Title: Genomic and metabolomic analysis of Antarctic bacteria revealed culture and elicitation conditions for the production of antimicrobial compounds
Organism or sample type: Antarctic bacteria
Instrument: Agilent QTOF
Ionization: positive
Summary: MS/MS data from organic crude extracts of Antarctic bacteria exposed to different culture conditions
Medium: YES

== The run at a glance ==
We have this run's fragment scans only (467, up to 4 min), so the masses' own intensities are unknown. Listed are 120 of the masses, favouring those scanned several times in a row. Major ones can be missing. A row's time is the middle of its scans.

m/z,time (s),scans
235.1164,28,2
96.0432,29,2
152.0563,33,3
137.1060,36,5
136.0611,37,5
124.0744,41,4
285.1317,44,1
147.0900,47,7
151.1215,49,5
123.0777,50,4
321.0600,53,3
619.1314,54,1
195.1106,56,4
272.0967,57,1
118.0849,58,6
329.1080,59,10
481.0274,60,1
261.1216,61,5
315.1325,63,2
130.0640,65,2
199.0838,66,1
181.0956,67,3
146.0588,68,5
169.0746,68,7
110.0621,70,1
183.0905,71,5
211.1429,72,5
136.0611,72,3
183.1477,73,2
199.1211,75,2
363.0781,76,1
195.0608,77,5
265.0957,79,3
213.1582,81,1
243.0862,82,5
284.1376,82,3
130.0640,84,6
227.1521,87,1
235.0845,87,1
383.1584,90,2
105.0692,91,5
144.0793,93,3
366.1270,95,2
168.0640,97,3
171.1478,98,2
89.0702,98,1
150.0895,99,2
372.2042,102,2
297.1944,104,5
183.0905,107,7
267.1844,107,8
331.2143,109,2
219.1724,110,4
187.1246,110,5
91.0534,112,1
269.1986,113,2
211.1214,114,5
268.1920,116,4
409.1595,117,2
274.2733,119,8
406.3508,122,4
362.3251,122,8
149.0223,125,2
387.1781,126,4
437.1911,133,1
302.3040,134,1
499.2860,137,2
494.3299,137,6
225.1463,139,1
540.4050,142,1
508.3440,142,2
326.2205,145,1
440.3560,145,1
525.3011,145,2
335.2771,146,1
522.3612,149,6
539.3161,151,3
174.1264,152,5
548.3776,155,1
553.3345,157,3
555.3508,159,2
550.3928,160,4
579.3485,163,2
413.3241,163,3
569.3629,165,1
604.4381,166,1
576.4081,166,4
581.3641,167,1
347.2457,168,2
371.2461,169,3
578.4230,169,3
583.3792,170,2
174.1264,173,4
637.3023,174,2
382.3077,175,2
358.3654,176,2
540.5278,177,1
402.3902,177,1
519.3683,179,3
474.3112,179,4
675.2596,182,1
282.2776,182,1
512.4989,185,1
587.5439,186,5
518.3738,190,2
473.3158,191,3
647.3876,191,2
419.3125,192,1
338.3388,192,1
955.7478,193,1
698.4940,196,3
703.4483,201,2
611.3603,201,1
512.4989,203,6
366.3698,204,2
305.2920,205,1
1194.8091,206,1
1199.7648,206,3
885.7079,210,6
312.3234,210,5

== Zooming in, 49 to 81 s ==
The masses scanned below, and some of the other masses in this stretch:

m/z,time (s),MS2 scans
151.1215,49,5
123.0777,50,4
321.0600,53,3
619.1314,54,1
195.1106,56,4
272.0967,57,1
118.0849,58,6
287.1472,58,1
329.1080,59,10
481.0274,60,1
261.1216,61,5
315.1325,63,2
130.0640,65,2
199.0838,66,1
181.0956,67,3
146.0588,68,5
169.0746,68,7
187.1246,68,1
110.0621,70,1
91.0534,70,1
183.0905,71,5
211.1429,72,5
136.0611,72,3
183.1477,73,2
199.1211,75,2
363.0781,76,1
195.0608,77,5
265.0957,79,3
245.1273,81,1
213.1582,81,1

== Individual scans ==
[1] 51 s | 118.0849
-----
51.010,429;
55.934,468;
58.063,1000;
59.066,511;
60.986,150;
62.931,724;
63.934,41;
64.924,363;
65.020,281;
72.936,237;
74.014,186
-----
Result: Ion formula C5H12NO2+; adduct and structure open. This scan alone may not settle the call. Much of the strong signal is not assigned to this ion.

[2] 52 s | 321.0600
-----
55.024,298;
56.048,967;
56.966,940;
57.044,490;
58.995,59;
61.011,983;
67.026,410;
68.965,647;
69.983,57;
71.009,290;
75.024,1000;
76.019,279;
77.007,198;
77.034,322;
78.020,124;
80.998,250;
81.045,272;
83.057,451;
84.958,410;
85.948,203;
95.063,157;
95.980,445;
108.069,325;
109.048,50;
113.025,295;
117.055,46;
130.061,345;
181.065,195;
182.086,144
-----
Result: Fragments with one fitting formula: 109.048 C3H9O4+, 81.045 C4H5N2+, 57.044 C2H5N2+, 56.048 C3H6N+.

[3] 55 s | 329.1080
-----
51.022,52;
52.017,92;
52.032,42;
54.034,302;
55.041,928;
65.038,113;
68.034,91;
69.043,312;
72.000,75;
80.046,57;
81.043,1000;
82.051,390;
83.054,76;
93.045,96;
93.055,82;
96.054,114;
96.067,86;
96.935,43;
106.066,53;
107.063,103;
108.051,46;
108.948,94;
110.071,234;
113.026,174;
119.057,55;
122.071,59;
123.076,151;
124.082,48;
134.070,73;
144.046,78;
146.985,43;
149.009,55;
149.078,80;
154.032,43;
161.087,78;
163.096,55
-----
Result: Fragments with one fitting formula: 106.066 C7H8N+, 69.043 C3H5N2+, 54.034 C3H4N+, 52.017 C3H2N+.

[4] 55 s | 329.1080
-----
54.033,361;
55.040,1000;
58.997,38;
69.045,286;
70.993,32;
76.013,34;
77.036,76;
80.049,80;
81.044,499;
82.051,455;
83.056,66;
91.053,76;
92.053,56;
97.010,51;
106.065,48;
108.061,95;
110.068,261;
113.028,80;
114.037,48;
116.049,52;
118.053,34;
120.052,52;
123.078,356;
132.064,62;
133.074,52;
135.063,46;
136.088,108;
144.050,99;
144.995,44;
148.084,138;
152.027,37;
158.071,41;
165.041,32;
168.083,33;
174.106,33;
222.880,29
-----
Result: Fragments with one fitting formula: 132.064 C5H10NO3+, 69.045 C3H5N2+, 54.033 C3H4N+.

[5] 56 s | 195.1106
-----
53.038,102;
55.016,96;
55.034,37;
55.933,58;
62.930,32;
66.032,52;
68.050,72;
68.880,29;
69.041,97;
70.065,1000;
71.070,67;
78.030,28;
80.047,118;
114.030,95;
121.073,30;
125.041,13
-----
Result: [M+H]+ of C10H14N2O2; a weak lead is O=C1C2CCCN2C(=O)C2CCCN12 or something close to it. This scan alone may not settle the call. Confidence 0.57.
Fragment ions: 53.038 C4H5+; 68.050 C4H6N+; 70.065 C4H8N+

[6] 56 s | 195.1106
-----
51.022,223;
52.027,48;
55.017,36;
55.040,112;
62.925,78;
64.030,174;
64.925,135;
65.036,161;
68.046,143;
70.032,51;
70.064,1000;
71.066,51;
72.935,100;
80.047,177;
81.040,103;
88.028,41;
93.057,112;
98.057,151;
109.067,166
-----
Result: [M+H]+ of C10H14N2O2; a weak lead is O=C1C2CCCN2C(=O)C2CCCN12 or something close to it. This scan alone may not settle the call. Confidence 0.57.
Fragment ions: 51.022 C4H3+; 70.064 C4H8N+

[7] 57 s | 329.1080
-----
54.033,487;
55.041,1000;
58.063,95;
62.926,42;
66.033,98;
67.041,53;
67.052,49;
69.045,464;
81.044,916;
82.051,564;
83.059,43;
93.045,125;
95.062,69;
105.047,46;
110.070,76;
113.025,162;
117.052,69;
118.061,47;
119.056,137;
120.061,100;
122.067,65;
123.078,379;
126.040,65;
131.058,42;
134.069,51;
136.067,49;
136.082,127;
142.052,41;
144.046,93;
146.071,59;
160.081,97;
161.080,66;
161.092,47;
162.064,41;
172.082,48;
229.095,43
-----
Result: Fragments with one fitting formula: 69.045 C3H5N2+, 54.033 C3H4N+.

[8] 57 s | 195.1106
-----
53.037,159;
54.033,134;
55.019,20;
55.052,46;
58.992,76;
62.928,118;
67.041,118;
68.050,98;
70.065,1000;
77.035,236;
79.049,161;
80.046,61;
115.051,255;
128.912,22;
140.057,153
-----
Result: [M+H]+ of C10H14N2O2; a weak lead is O=C1C2CCCN2C(=O)C2CCCN12 or something close to it. This scan alone may not settle the call. Confidence 0.56.
Fragment ions: 53.037 C4H5+; 54.033 C3H4N+; 68.050 C4H6N+; 70.065 C4H8N+; 115.051 C4H7N2O2+ loss of C6H8

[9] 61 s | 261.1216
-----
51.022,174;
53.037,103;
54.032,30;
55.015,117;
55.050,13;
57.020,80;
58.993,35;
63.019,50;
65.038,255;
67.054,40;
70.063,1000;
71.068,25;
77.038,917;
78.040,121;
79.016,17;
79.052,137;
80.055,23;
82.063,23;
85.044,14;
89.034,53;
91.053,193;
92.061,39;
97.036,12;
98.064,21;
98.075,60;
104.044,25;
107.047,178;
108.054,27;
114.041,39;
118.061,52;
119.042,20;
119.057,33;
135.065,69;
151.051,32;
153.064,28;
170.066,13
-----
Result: cyclo(tyrosyl-prolyl), O=C1NC(Cc2ccc(O)cc2)C(=O)N2CCCC12 or a close isomer (C14H16N2O3, [M+H]+). Confidence 0.90. Likely class: Carboxylic acids and derivatives.
Fragment ions: 51.022 C4H3+; 53.037 C4H5+; 65.038 C5H5+; 70.063 C4H8N+; 77.038 C6H5+; 79.052 C6H7+; 89.034 C2H5N2O2+; 91.053 C7H7+

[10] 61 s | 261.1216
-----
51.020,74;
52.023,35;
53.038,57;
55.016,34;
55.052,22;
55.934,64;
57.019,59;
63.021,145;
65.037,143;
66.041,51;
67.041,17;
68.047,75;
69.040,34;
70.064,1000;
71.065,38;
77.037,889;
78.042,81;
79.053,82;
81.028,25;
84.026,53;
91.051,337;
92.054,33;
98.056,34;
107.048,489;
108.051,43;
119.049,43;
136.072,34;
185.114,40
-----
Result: cyclo(tyrosyl-prolyl), O=C1NC(Cc2ccc(O)cc2)C(=O)N2CCCC12 or a close isomer (C14H16N2O3, [M+H]+). Confidence 0.92. Likely class: Carboxylic acids and derivatives.
Fragment ions: 53.038 C4H5+; 63.021 C5H3+; 65.037 C5H5+; 70.064 C4H8N+; 77.037 C6H5+; 79.053 C6H7+; 91.051 C2H7N2O2+; 107.048 C7H7O+; 119.049 C8H7O+

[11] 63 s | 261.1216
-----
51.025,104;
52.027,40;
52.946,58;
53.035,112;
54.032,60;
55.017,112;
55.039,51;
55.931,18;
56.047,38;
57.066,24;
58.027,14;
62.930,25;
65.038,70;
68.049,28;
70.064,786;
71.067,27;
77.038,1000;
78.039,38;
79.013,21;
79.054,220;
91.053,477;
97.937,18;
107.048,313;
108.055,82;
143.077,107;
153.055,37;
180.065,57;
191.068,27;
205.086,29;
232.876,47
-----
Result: cyclo(tyrosyl-prolyl), O=C1NC(Cc2ccc(O)cc2)C(=O)N2CCCC12 or a close isomer (C14H16N2O3, [M+H]+). Confidence 0.91. Likely class: Carboxylic acids and derivatives.
Fragment ions: 54.032 C3H4N+; 55.017 C3H3O+; 65.038 C5H5+; 70.064 C4H8N+; 77.038 C6H5+; 79.054 C6H7+; 91.053 C7H7+; 107.048 C7H7O+; 180.065 C9H10NO3+ loss of C5H7N

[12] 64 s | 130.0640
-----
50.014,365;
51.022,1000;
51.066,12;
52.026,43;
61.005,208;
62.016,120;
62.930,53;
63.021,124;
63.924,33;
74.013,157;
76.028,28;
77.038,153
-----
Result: Neutral formula C9H7N ([M+H]+); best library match Quinoline, SMILES c1ccc2ncccc2c1. (Organoheterocyclic compounds > Quinolines and derivatives).
Fragment ions: 51.022 C4H3+ loss of C5H5N; 63.021 C5H3+ loss of C4H5N; 77.038 C6H5+ phenyl

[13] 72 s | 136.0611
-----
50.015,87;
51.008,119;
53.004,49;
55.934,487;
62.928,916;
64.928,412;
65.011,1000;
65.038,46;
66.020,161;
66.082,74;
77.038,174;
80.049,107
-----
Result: Ion formula C5H6N5+; adduct and structure open. This scan alone may not settle the call. Much of the strong signal is not assigned to this ion.

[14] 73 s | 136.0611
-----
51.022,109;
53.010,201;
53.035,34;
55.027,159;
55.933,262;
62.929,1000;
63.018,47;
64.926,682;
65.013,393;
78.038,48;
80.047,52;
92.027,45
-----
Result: Ion formula C5H6N5+; adduct and structure open. This scan alone may not settle the call. Much of the strong signal is not assigned to this ion.

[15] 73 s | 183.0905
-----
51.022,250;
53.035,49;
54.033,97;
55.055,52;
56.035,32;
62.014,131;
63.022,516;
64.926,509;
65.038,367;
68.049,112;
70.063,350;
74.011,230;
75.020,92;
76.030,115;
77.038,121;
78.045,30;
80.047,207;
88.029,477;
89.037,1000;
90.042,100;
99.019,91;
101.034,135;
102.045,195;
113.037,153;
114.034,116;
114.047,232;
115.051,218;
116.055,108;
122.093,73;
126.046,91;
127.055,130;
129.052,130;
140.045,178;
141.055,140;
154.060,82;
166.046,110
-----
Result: [M+H]+ of C12H10N2; best candidate, uncertain: Harman, Cc1nccc2c1[nH]c1ccccc12. Confidence 0.51.
Ranked candidates for C12H10N2 [M+H]+: 0.51 Harman, Cc1nccc2c1[nH]c1ccccc12; 0.03 Marinoquinoline A, Cc1nc2ccccc2c2cc[nH]c12; 0.46 not listed
Fragment ions: 51.022 C4H3+; 54.033 C3H4N+; 55.055 C4H7+; 63.022 C5H3+; 65.038 C5H5+; 68.049 C4H6N+; 77.038 C6H5+; 89.037 C7H5+ loss of C5H6N2; 113.037 C9H5+ loss of C3H6N2; 127.055 C10H7+ loss of C2H4N2

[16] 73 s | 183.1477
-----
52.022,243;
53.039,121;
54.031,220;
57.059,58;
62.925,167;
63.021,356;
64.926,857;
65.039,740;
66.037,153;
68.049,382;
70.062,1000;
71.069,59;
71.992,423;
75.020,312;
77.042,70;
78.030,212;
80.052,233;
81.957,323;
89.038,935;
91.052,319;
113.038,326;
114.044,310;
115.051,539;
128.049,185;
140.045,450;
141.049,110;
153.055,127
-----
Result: Ion formula probably C10H19N2O+. This scan alone may not settle the call. Much of the strong signal is not assigned to this ion.

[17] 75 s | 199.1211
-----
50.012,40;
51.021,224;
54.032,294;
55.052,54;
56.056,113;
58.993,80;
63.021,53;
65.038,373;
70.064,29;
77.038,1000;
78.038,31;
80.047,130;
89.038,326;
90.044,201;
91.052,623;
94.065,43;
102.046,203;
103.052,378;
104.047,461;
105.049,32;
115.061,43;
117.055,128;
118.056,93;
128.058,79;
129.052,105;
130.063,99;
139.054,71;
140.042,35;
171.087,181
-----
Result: C13H15N2+; most likely C13H14N2 as [M+H]+. No structure assigned. Confidence 0.81.
Fragment ions: 51.021 C4H3+; 54.032 C3H4N+; 65.038 C5H5+; 77.038 C6H5+; 89.038 C7H5+; 94.065 C6H8N+; 103.052 C8H7+ loss of C5H8N2; 130.063 C9H8N+ loss of C4H7N; 139.054 C11H7+ loss of C2H8N2

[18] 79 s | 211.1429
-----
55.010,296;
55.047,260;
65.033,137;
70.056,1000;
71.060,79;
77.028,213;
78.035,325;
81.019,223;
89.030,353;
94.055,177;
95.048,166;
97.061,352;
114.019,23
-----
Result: Ion formula probably C11H19N2O2+. Much of the strong signal is not assigned to this ion.

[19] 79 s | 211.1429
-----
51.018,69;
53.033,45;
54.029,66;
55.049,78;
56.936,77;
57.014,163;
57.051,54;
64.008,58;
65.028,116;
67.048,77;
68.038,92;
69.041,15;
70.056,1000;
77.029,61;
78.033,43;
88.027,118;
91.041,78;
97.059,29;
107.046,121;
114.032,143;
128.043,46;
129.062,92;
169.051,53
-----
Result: Ion formula probably C11H19N2O2+. This scan alone may not settle the call. Much of the strong signal is not assigned to this ion.

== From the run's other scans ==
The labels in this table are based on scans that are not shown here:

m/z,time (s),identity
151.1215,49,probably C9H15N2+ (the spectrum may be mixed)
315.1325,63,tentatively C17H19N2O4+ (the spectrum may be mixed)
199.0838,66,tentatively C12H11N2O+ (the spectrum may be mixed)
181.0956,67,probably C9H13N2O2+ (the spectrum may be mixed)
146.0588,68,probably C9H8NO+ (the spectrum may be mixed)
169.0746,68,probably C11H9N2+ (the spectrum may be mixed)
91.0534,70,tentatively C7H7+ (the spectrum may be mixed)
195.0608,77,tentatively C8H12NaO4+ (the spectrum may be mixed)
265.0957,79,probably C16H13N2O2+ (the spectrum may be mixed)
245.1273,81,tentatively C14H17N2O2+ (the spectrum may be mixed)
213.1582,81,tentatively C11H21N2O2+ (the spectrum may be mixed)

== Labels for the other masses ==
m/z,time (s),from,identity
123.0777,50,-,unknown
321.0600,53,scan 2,unknown
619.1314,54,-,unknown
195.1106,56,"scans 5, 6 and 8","tentatively O=C1C2CCCN2C(=O)C2CCCN12 or an isomer, C10H14N2O2 [M+H]+"
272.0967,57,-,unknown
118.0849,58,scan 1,probably C5H12NO2+ (the spectrum may be mixed)
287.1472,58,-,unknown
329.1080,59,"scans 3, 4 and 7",unknown
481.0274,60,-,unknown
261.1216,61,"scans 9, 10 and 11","cyclo(tyrosyl-prolyl) or an isomer, C14H16N2O3 [M+H]+"
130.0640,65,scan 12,"putatively Quinoline, C9H7N [M+H]+"
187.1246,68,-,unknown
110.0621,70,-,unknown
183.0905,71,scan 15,"tentatively Harman, C12H10N2 [M+H]+"
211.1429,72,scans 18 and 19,tentatively C11H19N2O2+ (the spectrum may be mixed)
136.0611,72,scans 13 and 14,probably C5H6N5+ (the spectrum may be mixed)
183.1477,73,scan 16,tentatively C10H19N2O+ (the spectrum may be mixed)
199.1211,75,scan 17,probably C13H14N2 [M+H]+
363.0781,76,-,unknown